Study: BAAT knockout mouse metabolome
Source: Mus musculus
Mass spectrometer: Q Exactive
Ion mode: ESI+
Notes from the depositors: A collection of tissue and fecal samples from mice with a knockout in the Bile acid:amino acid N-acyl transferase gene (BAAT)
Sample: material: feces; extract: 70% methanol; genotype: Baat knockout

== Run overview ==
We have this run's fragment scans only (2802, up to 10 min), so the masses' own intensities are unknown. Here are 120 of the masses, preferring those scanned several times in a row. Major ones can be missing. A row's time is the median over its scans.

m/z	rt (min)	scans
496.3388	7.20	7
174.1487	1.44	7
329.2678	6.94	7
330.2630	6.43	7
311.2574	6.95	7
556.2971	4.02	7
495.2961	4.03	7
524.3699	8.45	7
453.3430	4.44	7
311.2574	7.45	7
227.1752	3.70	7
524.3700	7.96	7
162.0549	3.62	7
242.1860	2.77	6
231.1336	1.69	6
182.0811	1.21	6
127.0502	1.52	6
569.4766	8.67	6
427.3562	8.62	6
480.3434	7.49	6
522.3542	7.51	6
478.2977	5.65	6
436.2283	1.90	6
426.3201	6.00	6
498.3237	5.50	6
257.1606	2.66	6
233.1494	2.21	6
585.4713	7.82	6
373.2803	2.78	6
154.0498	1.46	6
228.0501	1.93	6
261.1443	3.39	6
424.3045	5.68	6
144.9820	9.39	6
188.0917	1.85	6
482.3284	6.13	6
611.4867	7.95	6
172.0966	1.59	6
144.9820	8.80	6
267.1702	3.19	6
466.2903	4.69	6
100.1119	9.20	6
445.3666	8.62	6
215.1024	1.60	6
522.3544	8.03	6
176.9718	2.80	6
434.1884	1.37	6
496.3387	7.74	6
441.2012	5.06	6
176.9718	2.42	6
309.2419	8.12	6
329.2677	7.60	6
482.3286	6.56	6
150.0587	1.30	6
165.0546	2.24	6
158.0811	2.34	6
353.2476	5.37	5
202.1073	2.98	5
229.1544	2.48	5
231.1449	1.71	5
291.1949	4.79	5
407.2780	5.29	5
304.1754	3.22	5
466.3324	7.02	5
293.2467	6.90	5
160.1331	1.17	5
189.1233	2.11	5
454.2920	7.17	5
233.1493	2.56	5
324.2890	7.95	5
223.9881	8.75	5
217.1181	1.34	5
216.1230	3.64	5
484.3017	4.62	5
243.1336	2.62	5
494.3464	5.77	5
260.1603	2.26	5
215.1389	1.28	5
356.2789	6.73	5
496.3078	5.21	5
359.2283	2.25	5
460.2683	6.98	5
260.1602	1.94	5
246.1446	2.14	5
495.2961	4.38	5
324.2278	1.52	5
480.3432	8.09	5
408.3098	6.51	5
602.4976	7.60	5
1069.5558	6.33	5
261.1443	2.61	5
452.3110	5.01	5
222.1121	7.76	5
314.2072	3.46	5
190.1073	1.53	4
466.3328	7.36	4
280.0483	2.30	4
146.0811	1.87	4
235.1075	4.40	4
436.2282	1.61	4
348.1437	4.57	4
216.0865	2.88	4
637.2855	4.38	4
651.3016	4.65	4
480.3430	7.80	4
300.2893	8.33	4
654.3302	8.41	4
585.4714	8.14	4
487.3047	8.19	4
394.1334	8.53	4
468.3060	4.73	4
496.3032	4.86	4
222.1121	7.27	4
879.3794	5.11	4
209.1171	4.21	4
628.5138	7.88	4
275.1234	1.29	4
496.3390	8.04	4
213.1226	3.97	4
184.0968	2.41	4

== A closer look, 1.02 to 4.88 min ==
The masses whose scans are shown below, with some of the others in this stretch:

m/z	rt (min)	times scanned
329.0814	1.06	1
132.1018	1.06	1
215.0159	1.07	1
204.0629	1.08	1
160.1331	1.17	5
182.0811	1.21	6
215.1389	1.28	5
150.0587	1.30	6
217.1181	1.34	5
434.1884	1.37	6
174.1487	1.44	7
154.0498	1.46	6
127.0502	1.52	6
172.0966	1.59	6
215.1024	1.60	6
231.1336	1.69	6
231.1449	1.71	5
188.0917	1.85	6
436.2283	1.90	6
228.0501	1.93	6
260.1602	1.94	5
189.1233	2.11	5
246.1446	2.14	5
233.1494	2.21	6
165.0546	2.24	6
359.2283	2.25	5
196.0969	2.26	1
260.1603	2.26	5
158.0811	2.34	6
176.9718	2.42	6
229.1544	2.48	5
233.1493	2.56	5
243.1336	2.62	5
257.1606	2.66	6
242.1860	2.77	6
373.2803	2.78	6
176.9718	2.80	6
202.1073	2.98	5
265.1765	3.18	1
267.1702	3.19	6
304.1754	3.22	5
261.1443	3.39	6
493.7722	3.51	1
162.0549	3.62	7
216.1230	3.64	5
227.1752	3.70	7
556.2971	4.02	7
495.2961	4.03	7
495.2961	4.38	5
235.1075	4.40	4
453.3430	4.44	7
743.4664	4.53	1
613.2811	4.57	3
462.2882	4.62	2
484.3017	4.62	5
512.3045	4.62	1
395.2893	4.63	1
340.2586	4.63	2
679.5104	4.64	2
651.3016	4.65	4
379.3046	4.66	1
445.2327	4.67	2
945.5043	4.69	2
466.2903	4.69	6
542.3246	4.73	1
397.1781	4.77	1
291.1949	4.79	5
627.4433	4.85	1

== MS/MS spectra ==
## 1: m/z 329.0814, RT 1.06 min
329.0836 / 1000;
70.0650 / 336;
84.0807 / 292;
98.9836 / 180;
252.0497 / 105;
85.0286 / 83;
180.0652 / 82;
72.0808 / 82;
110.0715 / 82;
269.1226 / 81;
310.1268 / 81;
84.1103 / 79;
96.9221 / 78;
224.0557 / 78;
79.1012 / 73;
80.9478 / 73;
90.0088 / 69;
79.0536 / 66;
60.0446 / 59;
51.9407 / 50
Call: By mass alone: 85.0286 C4H5O2+, 84.0807 C5H10N+, 79.0536 C6H7+, 72.0808 C4H10N+, 70.0650 C4H8N+, 60.0446 C2H6NO+. Often a marker: 84.0807 (lysine or pipecolate immonium), 70.0650 (proline immonium); isomers are possible.

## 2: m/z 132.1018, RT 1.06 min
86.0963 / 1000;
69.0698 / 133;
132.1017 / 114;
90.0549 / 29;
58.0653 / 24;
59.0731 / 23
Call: [M+H]+ of C6H13NO2; a weak lead is Isoleucine, CCC(C)C(N)C(=O)O or something close to it. (p = 0.53). Class: Carboxylic acids and derivatives.
Peaks: 132.1017: precursor; 86.0963: C5H12N+ (CH2O2 lost); 69.0698: C5H9+ (CH5NO2 lost)

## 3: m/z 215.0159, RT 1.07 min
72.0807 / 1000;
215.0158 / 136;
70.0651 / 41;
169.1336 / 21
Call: Ion formula probably C6H8NaO7+. This scan alone may not settle the call. Much of the strong signal is not assigned to this ion.

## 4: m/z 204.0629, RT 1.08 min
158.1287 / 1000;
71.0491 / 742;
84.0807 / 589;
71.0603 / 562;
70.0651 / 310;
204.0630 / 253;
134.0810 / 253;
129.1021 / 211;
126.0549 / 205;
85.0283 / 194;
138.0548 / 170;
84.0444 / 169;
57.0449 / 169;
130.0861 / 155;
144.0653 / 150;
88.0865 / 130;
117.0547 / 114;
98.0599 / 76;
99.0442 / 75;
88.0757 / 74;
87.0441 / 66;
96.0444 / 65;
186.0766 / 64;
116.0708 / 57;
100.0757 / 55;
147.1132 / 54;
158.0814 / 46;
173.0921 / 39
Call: Composition C9H11NNaO3+; not identified further. This ion alone may not settle the call. (p = 0.97).
Peaks: 204.0630: precursor; 144.0653: C6H10NO3+ (C3HNa lost); 138.0548: C7H8NO2+ (C2H3NaO lost); 126.0549: C6H8NO2+ (C3H3NaO lost); 117.0547: C5H9O3+ (C4H2NNa lost); 116.0708: C5H10NO2+ (C4HNaO lost); 100.0757: C5H10NO+ (C4HNaO2 lost); 99.0442: C5H7O2+ (C4H4NNaO lost); 98.0599: C5H8NO+ (C4H3NaO2 lost); 96.0444: C5H6NO+ (C4H5NaO2 lost); 87.0441: C4H7O2+ (C5H4NNaO lost); 85.0283: C4H5O2+ (C5H6NNaO lost); 84.0807: C5H10N+ (C4HNaO3 lost); 84.0444: C4H6NO+ (C5H5NaO2 lost); 71.0491: C4H7O+ (C5H4NNaO2 lost); 70.0651: C4H8N+ (C5H3NaO3 lost)

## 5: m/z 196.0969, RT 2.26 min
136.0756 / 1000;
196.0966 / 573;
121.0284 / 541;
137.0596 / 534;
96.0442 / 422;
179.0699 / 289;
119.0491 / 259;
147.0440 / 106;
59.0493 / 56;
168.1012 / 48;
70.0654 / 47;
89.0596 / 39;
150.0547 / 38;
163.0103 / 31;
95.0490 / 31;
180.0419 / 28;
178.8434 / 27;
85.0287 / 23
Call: Likely Tyrosine methyl ester, COC(=O)C(N)Cc1ccc(O)cc1 (C10H13NO3, [M+H]+). (p = 0.84). Class: Carboxylic acids and derivatives.
Peaks: 196.0966: precursor; 179.0699: C10H11O3+ (NH3 lost); 168.1012: C9H14NO2+ (CO lost); 147.0440: C9H7O2+; 137.0596: C8H9O2+ (C2H5NO lost); 136.0756: C8H10NO+ tyrosine immonium; 121.0284: C7H5O2+ (C3H9NO lost); 119.0491: C8H7O+ (C2H7NO2 lost); 96.0442: C5H6NO+ (C5H8O2 lost); 70.0654: C4H8N+ (C6H6O3 lost); 59.0493: C3H7O+ (C7H7NO2 lost)
Possible structures for C10H13NO3 [M+H]+ (probability): 0.84 Tyrosine methyl ester, COC(=O)C(N)Cc1ccc(O)cc1; 0.16 none of these

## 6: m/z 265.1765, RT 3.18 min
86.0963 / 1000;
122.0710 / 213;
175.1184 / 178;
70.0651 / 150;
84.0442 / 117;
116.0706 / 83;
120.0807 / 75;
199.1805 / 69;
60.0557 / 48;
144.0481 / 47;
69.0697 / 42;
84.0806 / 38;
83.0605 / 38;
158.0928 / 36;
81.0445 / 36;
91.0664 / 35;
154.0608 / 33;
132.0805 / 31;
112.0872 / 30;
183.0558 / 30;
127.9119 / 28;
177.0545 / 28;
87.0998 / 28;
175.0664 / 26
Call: Ion formula probably C11H25N2O5+. This ion alone may not settle the call. (p = 0.84).
Peaks: 120.0807: C8H10N+; 116.0706: C5H10NO2+ (C6H15NO3 lost); 86.0963: C5H12N+ (C6H13NO5 lost); 84.0442: C4H6NO+; 70.0651: C4H8N+ (C7H17NO5 lost); 69.0697: C5H9+ (C6H16N2O5 lost)

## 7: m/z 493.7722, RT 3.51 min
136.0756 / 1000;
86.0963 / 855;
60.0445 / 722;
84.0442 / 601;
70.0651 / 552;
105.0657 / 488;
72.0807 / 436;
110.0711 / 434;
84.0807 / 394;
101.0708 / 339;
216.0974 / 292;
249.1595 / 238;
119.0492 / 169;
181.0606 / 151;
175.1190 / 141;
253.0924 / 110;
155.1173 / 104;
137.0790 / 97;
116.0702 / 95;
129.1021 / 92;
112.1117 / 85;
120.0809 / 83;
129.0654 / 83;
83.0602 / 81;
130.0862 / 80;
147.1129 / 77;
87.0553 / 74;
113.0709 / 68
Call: By mass alone: 147.1129 C6H15N2O2+, 136.0756 C8H10NO+, 130.0862 C6H12NO2+, 129.1021 C6H13N2O+, 129.0654 C5H9N2O2+, 120.0809 C8H10N+, 116.0702 C5H10NO2+, 113.0709 C5H9N2O+, 112.1117 C7H14N+, 110.0711 C5H8N3+, 105.0657 C3H9N2O2+, 101.0708 C4H9N2O+, 87.0553 C3H7N2O+, 86.0963 C5H12N+, 84.0807 C5H10N+, 84.0442 C4H6NO+, 83.0602 C4H7N2+, 72.0807 C4H10N+, 70.0651 C4H8N+, 60.0445 C2H6NO+. Often a marker: 136.0756 (tyrosine immonium), 110.0711 (histidine immonium), 86.0963 (leucine or isoleucine immonium); isomers are possible.

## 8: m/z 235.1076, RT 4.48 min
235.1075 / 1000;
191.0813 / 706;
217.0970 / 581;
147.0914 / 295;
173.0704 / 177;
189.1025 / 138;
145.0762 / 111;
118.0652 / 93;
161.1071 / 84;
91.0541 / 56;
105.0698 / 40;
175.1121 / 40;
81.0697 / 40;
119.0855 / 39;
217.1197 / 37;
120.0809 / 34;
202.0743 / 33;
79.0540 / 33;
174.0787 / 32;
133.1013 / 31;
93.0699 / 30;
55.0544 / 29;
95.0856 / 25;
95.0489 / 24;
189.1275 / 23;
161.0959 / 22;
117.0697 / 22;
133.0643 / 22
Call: [M+H]+ of C12H14N2O3; best candidate, uncertain: 4-(2-hydroxyethyl)-6,7-dimethyl-1H-quinoxaline-2,3-dione, Cc1cc2[nH]c(=O)c(=O)n(CCO)c2cc1C. (p = 0.57).
Peaks: 235.1075: precursor; 217.0970: C12H13N2O2+ (H2O lost); 191.0813: C10H11N2O2+ (C2H4O lost); 189.1025: C11H13N2O+ (CH2O2 lost); 173.0704: C10H9N2O+ (C2H6O2 lost); 161.1071: C10H13N2+ (C2H2O3 lost); 147.0914: C9H11N2+ (C3H4O3 lost); 145.0762: C9H9N2+ (C3H6O3 lost); 133.1013: C10H13+ (C2H2N2O3 lost); 120.0809: C8H10N+ (C4H5NO3 lost); 119.0855: C9H11+ (C3H4N2O3 lost); 118.0652: C8H8N+ (C4H7NO3 lost); 105.0698: C8H9+ (C4H6N2O3 lost); 93.0699: C7H9+ (C5H6N2O3 lost); 91.0541: C7H7+ (C5H8N2O3 lost); 81.0697: C6H9+ (C6H6N2O3 lost); 79.0540: C6H7+ (C6H8N2O3 lost); 55.0544: C4H7+ (C8H8N2O3 lost)
Possible structures for C12H14N2O3 [M+H]+ (probability): 0.57 4-(2-hydroxyethyl)-6,7-dimethyl-1H-quinoxaline-2,3-dione, Cc1cc2[nH]c(=O)c(=O)n(CCO)c2cc1C; 0.43 none of these

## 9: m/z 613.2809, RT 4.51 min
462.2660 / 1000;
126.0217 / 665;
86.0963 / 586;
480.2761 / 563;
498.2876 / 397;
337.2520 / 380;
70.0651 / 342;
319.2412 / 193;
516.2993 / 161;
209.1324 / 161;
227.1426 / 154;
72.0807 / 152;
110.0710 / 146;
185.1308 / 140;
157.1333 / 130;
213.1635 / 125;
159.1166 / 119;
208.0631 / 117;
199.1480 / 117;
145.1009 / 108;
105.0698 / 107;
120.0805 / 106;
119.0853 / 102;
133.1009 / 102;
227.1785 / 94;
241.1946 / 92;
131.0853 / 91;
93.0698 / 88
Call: Composition C26H49N2O10S2+; not identified further. (p = 0.93).
Peaks: 516.2993: C26H46NO7S+ (H3NO3S lost); 241.1946: C18H25+; 227.1785: C17H23+; 227.1426: C16H19O+; 213.1635: C16H21+; 208.0631: C7H14NO4S+; 199.1480: C15H19+; 159.1166: C12H15+; 157.1333: C8H17N2O+; 145.1009: C11H13+; 133.1009: C10H13+; 131.0853: C10H11+; 126.0217: C2H8NO3S+; 120.0805: C8H10N+; 119.0853: C9H11+; 105.0698: C8H9+; 93.0698: C7H9+; 86.0963: C5H12N+; 72.0807: C4H10N+; 70.0651: C4H8N+

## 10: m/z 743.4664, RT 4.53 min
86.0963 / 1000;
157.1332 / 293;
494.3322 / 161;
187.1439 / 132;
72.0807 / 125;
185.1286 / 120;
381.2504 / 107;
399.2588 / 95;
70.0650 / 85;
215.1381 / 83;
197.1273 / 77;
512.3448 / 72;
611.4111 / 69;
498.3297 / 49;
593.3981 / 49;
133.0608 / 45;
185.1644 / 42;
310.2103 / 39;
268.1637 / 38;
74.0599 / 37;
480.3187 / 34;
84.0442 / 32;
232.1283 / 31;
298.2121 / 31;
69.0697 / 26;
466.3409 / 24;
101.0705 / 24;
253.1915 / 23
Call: Likely formula C34H62N8O10 ([M+H]+, ion C34H63N8O10+). (p = 0.89).
Peaks: 611.4111: C30H55N6O7+ (C4H8N2O3 lost); 215.1381: C10H19N2O3+; 197.1273: C10H17N2O2+; 187.1439: C9H19N2O2+; 185.1644: C10H21N2O+; 185.1286: C9H17N2O2+; 157.1332: C8H17N2O+; 133.0608: C4H9N2O3+; 86.0963: C5H12N+; 72.0807: C4H10N+; 70.0650: C4H8N+

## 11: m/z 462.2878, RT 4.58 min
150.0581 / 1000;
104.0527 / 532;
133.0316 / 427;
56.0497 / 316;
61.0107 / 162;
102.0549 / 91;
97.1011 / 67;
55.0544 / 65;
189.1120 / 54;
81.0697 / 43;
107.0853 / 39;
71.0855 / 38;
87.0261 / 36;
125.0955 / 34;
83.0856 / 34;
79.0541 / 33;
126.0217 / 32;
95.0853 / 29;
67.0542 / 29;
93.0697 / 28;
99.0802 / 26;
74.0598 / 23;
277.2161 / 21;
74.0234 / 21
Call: Ion formula probably C23H44NO6S+. (p = 0.72).
Peaks: 189.1120: C9H17O4+; 150.0581: C5H12NO2S+; 133.0316: C5H9O2S+; 104.0527: C4H10NS+; 102.0549: C4H8NO2+; 97.1011: C7H13+; 81.0697: C6H9+; 61.0107: C2H5S+; 56.0497: C3H6N+; 55.0544: C4H7+

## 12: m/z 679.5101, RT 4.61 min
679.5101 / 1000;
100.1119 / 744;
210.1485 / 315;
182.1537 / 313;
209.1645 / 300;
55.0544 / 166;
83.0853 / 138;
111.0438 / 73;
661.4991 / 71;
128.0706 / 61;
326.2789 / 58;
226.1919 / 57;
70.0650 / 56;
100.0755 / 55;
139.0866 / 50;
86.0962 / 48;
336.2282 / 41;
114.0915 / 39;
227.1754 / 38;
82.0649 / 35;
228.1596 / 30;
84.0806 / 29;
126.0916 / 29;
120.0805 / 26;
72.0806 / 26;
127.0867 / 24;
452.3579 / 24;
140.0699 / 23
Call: [M+H]+ of C36H66N6O6; best candidate, uncertain: O=C1CCCCC(=O)NCCCCCCNC(=O)CCCCC(=O)NCCCCCCNC(=O)CCCCC(=O)NCCCCCCN1. (p = 0.60).
Peaks: 679.5101: precursor; 661.4991: C36H65N6O5+ (H2O lost); 336.2282: C18H30N3O3+; 326.2789: C18H36N3O2+; 228.1596: C12H22NO3+; 227.1754: C12H23N2O2+; 226.1919: C12H24N3O+; 210.1485: C12H20NO2+; 209.1645: C12H21N2O+; 182.1537: C11H20NO+; 139.0866: C7H11N2O+; 128.0706: C6H10NO2+; 114.0915: C6H12NO+; 111.0438: C6H7O2+; 100.1119: C6H14N+; 100.0755: C5H10NO+; 86.0962: C5H12N+; 83.0853: C6H11+; 82.0649: C5H8N+; 70.0650: C4H8N+; 55.0544: C4H7+
Possible structures for C36H66N6O6 [M+H]+ (probability): 0.60 O=C1CCCCC(=O)NCCCCCCNC(=O)CCCCC(=O)NCCCCCCNC(=O)CCCCC(=O)NCCCCCCN1; 0.40 none of these

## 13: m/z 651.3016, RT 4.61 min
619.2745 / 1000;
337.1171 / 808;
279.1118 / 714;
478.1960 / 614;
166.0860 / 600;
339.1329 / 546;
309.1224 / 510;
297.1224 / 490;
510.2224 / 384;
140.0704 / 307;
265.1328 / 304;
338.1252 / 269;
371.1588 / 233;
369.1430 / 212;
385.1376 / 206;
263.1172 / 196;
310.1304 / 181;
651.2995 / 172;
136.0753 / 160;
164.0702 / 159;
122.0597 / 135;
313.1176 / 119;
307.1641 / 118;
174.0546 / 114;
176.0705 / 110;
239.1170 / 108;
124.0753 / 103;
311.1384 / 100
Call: Likely formula C34H42N4O9 ([M+H]+, ion C34H43N4O9+). (p = 0.81).
Peaks: 651.2995: precursor; 619.2745: C33H39N4O8+ (CH4O lost); 510.2224: C27H32N3O7+ (C7H11NO2 lost); 478.1960: C26H28N3O6+ (C8H15NO3 lost); 385.1376: C20H21N2O6+; 371.1588: C20H23N2O5+; 369.1430: C20H21N2O5+; 339.1329: C19H19N2O4+; 338.1252: C19H18N2O4+•; 337.1171: C19H17N2O4+; 313.1176: C17H17N2O4+; 311.1384: C18H19N2O3+; 310.1304: C18H18N2O3+•; 309.1224: C18H17N2O3+; 307.1641: C16H23N2O4+; 297.1224: C17H17N2O3+; 279.1118: C17H15N2O2+; 265.1328: C17H17N2O+; 263.1172: C17H15N2O+; 239.1170: C15H15N2O+; 176.0705: C10H10NO2+; 174.0546: C10H8NO2+; 166.0860: C9H12NO2+; 164.0702: C9H10NO2+; 140.0704: C7H10NO2+; 136.0753: C8H10NO+; 124.0753: C7H10NO+; 122.0597: C7H8NO+
Possible structures for C34H42N4O9 [M+H]+ (probability): 0.06 COC(=O)C1C(=O)c2c([nH]c(CC3NC(=O)C(C)=C3CCO)c2C)C1c1[nH]c(CC2NC(=O)C(CCO)=C2C)c(C)c1CCC(=O)O (in silico); 0.04 COC(=O)C1C(=O)c2c([nH]c(Cc3[nH]c(C=O)c(C)c3CCO)c2C)C1c1[nH]c(CC2NC(=O)C(CO)C2C)c(C)c1CCC(=O)O (in silico); 0.90 none of these

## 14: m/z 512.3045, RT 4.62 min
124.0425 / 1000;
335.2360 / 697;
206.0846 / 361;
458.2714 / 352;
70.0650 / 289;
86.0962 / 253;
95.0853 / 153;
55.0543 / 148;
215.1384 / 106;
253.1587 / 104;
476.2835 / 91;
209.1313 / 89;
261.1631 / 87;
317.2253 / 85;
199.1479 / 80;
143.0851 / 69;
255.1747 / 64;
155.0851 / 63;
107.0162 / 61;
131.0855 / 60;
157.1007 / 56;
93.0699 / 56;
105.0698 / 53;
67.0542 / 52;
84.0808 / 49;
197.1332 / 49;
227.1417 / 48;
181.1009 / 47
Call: Ion formula probably C27H46NO6S+. (p = 0.71). Class: Steroids and steroid derivatives.
Peaks: 476.2835: C27H42NO4S+ (2 H2O lost); 458.2714: C27H40NO3S+ (3 H2O lost); 335.2360: C24H31O+; 317.2253: C24H29+; 261.1631: C20H21+; 255.1747: C18H23O+; 253.1587: C18H21O+; 227.1417: C16H19O+; 209.1313: C16H17+; 206.0846: C8H16NO3S+; 199.1479: C15H19+; 181.1009: C14H13+; 157.1007: C12H13+; 155.0851: C12H11+; 143.0851: C11H11+; 131.0855: C10H11+; 124.0425: C3H10NO2S+; 107.0162: C3H7O2S+; 105.0698: C8H9+; 95.0853: C7H11+; 93.0699: C7H9+; 86.0962: C5H12N+; 84.0808: C5H10N+; 70.0650: C4H8N+; 67.0542: C5H7+; 55.0543: C4H7+
Possible structures for C27H45NO6S [M+H]+ (probability): 0.21 CC(CCC(=O)NCCS(C)(=O)=O)C1CCC2C3C(=O)CC4CC(O)CCC4(C)C3CC(O)C12C (in silico); 0.79 none of these

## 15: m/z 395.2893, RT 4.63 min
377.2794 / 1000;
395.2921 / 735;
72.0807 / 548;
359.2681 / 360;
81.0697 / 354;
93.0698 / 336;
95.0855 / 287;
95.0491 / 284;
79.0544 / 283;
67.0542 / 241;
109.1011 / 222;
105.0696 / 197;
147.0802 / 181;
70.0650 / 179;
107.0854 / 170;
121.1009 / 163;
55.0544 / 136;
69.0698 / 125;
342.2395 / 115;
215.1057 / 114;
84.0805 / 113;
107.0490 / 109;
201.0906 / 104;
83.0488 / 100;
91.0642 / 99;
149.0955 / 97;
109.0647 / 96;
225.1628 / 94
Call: Ion formula probably C22H39N2O4+. This scan alone may not settle the call. (p = 0.78).
Peaks: 395.2921: precursor; 377.2794: C22H37N2O3+ (H2O lost); 359.2681: C22H35N2O2+ (2 H2O lost); 215.1057: C14H15O2+; 201.0906: C13H13O2+; 149.0955: C10H13O+; 147.0802: C10H11O+; 121.1009: C9H13+; 109.1011: C8H13+; 109.0647: C7H9O+; 107.0854: C8H11+; 107.0490: C7H7O+; 105.0696: C8H9+; 95.0855: C7H11+; 95.0491: C6H7O+; 93.0698: C7H9+; 84.0805: C5H10N+; 83.0488: C5H7O+; 81.0697: C6H9+; 79.0544: C6H7+; 72.0807: C4H10N+; 70.0650: C4H8N+; 69.0698: C5H9+; 67.0542: C5H7+; 55.0544: C4H7+

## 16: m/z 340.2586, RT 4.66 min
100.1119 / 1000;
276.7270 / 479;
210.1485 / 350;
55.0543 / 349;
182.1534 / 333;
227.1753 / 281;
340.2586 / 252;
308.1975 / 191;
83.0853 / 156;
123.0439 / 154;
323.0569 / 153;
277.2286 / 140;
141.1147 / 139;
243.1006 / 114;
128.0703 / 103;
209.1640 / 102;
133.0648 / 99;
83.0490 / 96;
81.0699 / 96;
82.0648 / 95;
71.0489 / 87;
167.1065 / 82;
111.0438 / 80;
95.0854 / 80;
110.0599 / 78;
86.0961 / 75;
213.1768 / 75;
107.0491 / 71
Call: Likely formula C18H33N3O3 ([M+H]+, ion C18H34N3O3+). This scan alone may not settle the call. (p = 0.72).
Peaks: 340.2586: precursor; 227.1753: C12H23N2O2+ (C6H11NO lost); 210.1485: C12H20NO2+ (C6H14N2O lost); 209.1640: C12H21N2O+ (C6H13NO2 lost); 182.1534: C11H20NO+ (C7H14N2O2 lost); 167.1065: C10H15O2+ (C8H19N3O lost); 133.0648: C9H9O+; 128.0703: C6H10NO2+; 123.0439: C7H7O2+; 111.0438: C6H7O2+; 110.0599: C6H8NO+; 107.0491: C7H7O+; 100.1119: C6H14N+; 95.0854: C7H11+; 86.0961: C5H12N+; 83.0853: C6H11+; 83.0490: C5H7O+; 82.0648: C5H8N+; 81.0699: C6H9+; 71.0489: C4H7O+; 55.0543: C4H7+
Possible structures for C18H33N3O3 [M+H]+ (probability): 0.14 O=C1CCCCCNC(=O)CCCCC(=O)NCCCCCCN1 (in silico); 0.05 O=C1CCCCCNC(=O)CCCCCNC(=O)CCCCCN1; 0.81 none of these

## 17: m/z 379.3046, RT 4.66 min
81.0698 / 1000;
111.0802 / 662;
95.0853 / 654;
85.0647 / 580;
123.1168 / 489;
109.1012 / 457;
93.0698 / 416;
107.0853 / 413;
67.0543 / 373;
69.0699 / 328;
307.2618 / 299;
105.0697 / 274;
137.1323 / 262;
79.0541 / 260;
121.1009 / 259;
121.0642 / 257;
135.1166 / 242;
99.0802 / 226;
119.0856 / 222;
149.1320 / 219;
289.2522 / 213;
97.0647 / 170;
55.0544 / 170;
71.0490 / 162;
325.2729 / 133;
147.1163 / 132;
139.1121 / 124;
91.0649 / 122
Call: Mass differences fit 3 H2O to 325.2729. By mass alone: 149.1320 C11H17+, 147.1163 C11H15+, 139.1121 C9H15O+, 137.1323 C10H17+, 135.1166 C10H15+, 123.1168 C9H15+, 121.1009 C9H13+, 119.0856 C9H11+, 111.0802 C7H11O+, 109.1012 C8H13+, 107.0853 C8H11+, 105.0697 C8H9+, 99.0802 C6H11O+, 97.0647 C6H9O+, 95.0853 C7H11+, 93.0698 C7H9+, 85.0647 C5H9O+, 81.0698 C6H9+, 79.0541 C6H7+, 71.0490 C4H7O+, 69.0699 C5H9+, 67.0543 C5H7+, 55.0544 C4H7+.

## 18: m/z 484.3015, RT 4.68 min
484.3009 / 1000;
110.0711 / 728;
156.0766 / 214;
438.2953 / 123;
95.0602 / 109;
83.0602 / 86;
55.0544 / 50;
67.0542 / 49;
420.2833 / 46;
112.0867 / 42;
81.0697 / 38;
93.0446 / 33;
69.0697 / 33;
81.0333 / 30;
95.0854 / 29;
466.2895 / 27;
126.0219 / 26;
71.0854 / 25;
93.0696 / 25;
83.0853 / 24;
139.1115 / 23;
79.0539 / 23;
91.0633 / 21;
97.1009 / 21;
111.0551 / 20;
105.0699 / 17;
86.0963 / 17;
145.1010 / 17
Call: Likely formula C24H41N3O7 ([M+H]+, ion C24H42N3O7+). (p = 0.77). Class: Carboxylic acids and derivatives. This scan alone may not settle the call.
Peaks: 484.3009: precursor; 438.2953: C23H40N3O5+ (CH2O2 lost); 420.2833: C23H38N3O4+ (CH2O2 + H2O lost); 156.0766: C6H10N3O2+; 112.0867: C5H10N3+; 110.0711: C5H8N3+; 95.0854: C7H11+; 95.0602: C5H7N2+; 93.0446: C5H5N2+; 83.0602: C4H7N2+; 81.0697: C6H9+; 81.0333: C5H5O+; 69.0697: C5H9+; 67.0542: C5H7+; 55.0544: C4H7+

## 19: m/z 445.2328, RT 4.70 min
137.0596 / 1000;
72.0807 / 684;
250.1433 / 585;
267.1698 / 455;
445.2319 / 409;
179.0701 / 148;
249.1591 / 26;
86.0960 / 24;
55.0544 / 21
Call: [M+H]+ of C24H32N2O6; best candidate, uncertain: JBIR-94, COc1cc(CCC(=O)NCCCCNC(=O)CCc2ccc(O)c(OC)c2)ccc1O. (p = 0.69).
Peaks: 445.2319: precursor; 267.1698: C14H23N2O3+ (C10H10O3 lost); 250.1433: C14H20NO3+ (C10H13NO3 lost); 179.0701: C10H11O3+; 137.0596: C8H9O2+; 72.0807: C4H10N+
Possible structures for C24H32N2O6 [M+H]+ (probability): 0.69 JBIR-94, COc1cc(CCC(=O)NCCCCNC(=O)CCc2ccc(O)c(OC)c2)ccc1O; 0.31 none of these

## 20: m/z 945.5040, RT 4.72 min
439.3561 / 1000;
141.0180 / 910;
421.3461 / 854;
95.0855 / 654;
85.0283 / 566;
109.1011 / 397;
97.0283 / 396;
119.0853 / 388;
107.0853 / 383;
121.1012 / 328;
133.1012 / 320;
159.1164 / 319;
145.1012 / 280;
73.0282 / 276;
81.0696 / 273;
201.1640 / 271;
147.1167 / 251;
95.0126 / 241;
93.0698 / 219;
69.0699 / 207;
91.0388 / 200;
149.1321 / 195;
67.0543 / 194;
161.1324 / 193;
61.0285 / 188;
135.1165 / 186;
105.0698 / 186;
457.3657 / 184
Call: By mass alone: 161.1324 C12H17+, 159.1164 C12H15+, 149.1321 C11H17+, 147.1167 C11H15+, 145.1012 C11H13+, 135.1165 C10H15+, 133.1012 C10H13+, 121.1012 C9H13+, 119.0853 C9H11+, 109.1011 C8H13+, 107.0853 C8H11+, 105.0698 C8H9+, 97.0283 C5H5O2+, 95.0855 C7H11+, 95.0126 C5H3O2+, 93.0698 C7H9+, 91.0388 C3H7O3+, 85.0283 C4H5O2+, 81.0696 C6H9+, 73.0282 C3H5O2+, 69.0699 C5H9+, 67.0543 C5H7+, 61.0285 C2H5O2+.

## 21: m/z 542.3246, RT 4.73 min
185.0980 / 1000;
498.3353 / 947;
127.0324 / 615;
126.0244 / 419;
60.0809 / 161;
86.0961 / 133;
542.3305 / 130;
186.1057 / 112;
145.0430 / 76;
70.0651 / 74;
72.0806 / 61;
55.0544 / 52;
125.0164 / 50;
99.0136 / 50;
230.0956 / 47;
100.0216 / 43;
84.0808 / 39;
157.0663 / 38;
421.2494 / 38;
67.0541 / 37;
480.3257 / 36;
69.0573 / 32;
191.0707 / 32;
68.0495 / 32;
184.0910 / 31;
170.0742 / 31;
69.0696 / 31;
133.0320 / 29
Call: Mass differences fit CO2 to 498.3353. By mass alone: 86.0961 C5H12N+, 72.0806 C4H10N+, 70.0651 C4H8N+, 60.0809 C3H10N+, 55.0544 C4H7+.

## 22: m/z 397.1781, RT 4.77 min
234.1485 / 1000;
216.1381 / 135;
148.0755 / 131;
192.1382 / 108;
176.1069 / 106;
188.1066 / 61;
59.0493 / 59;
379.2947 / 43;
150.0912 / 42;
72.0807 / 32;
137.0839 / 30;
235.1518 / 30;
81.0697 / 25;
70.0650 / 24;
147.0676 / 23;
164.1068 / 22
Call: Ion formula probably C19H29N2O5S+. (p = 0.56).
Peaks: 234.1485: C14H20NO2+ (C5H9NO3S lost); 216.1381: C14H18NO+ (C5H11NO4S lost); 192.1382: C12H18NO+; 188.1066: C12H14NO+; 176.1069: C11H14NO+; 150.0912: C9H12NO+; 148.0755: C9H10NO+; 59.0493: C3H7O+

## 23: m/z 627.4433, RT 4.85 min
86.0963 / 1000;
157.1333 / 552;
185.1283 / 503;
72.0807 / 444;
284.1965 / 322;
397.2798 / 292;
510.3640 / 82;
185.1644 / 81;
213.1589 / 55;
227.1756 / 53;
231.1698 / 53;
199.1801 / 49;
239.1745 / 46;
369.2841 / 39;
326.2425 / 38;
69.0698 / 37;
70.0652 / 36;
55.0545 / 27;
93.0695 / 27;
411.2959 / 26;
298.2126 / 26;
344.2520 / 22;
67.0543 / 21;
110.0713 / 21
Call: Likely formula C31H58N6O7 ([M+H]+, ion C31H59N6O7+). (p = 0.99).
Peaks: 510.3640: C26H48N5O5+ (C5H11NO2 lost); 397.2798: C20H37N4O4+; 284.1965: C14H26N3O3+; 239.1745: C13H23N2O2+; 231.1698: C11H23N2O3+; 227.1756: C12H23N2O2+; 213.1589: C11H21N2O2+; 199.1801: C11H23N2O+; 185.1644: C10H21N2O+; 185.1283: C9H17N2O2+; 157.1333: C8H17N2O+; 86.0963: C5H12N+; 72.0807: C4H10N+

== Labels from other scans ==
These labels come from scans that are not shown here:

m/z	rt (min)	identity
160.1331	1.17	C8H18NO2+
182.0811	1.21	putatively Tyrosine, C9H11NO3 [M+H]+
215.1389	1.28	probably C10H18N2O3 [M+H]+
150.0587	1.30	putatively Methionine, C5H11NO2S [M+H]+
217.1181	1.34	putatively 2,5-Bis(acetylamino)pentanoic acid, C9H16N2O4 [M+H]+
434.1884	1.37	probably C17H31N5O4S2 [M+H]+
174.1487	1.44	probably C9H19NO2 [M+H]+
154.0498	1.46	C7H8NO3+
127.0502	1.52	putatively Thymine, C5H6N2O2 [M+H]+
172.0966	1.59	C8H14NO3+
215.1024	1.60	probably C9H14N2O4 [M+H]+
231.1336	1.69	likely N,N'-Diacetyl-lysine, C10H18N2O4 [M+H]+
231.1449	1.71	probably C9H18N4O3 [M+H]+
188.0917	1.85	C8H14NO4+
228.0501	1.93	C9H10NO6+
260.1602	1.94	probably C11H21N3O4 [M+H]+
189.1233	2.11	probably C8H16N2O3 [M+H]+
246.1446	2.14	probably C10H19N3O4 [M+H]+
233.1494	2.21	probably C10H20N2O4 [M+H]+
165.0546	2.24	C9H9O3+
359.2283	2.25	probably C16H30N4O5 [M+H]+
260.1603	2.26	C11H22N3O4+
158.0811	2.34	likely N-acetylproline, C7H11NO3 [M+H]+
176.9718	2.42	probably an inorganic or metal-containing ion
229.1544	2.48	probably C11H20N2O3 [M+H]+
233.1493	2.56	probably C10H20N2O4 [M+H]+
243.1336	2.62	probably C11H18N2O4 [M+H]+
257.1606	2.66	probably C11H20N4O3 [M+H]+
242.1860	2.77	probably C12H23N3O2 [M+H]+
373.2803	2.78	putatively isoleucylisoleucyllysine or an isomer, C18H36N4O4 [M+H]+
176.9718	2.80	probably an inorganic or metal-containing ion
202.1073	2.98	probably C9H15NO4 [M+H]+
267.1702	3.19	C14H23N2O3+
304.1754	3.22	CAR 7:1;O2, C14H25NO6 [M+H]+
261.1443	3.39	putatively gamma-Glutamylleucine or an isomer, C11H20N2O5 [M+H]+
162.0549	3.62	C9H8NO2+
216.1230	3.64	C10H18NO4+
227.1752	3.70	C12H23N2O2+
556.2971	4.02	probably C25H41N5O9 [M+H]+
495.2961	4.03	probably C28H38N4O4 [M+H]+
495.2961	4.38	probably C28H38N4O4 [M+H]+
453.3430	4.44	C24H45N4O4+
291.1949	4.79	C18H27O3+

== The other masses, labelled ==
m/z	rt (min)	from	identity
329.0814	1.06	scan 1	unknown
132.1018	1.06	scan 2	tentatively Isoleucine or an isomer, C6H13NO2 [M+H]+
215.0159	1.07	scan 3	tentatively C6H8NaO7+ (the spectrum may be mixed)
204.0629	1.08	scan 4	probably C9H11NNaO3+
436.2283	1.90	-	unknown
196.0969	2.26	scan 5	likely Tyrosine methyl ester, C10H13NO3 [M+H]+
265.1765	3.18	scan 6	tentatively C11H25N2O5+
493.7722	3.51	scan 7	unknown
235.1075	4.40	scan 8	tentatively 4-(2-hydroxyethyl)-6,7-dimethyl-1H-quinoxaline-2,3-dione, C12H14N2O3 [M+H]+
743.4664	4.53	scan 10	probably C34H62N8O10 [M+H]+
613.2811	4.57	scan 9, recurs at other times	C26H49N2O10S2+ (perhaps background, or a peak's tail)
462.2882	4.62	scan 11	tentatively C23H44NO6S+
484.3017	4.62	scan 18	probably C24H41N3O7 [M+H]+
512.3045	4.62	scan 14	tentatively C27H46NO6S+
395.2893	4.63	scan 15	tentatively C22H39N2O4+
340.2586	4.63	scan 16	probably C18H33N3O3 [M+H]+
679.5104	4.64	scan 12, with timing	tentatively O=C1CCCCC(=O)NCCCCCCNC(=O)CCCCC(=O)NCCCCCCNC(=O)CCCCC(=O)NCCCCCCN1, C36H66N6O6 [M+H]+, usually a lab contaminant, though it may just be [2M+H]+ of the molecule that gives 340.2586 (C18H33N3O3)
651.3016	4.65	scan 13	probably C34H42N4O9 [M+H]+
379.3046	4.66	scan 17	unknown
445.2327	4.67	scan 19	tentatively JBIR-94, C24H32N2O6 [M+H]+
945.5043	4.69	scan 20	unknown
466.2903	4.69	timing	probably [M+H-H2O]+ of the molecule that gives 484.3017 (C24H41N3O7)
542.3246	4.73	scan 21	unknown
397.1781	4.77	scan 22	tentatively C19H29N2O5S+
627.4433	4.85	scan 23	probably C31H58N6O7 [M+H]+

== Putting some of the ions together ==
- At 4.62 min, 2 masses probably come from one molecule, C24H41N3O7: 484.3017 [M+H]+ and 466.2903 [M+H-H2O]+.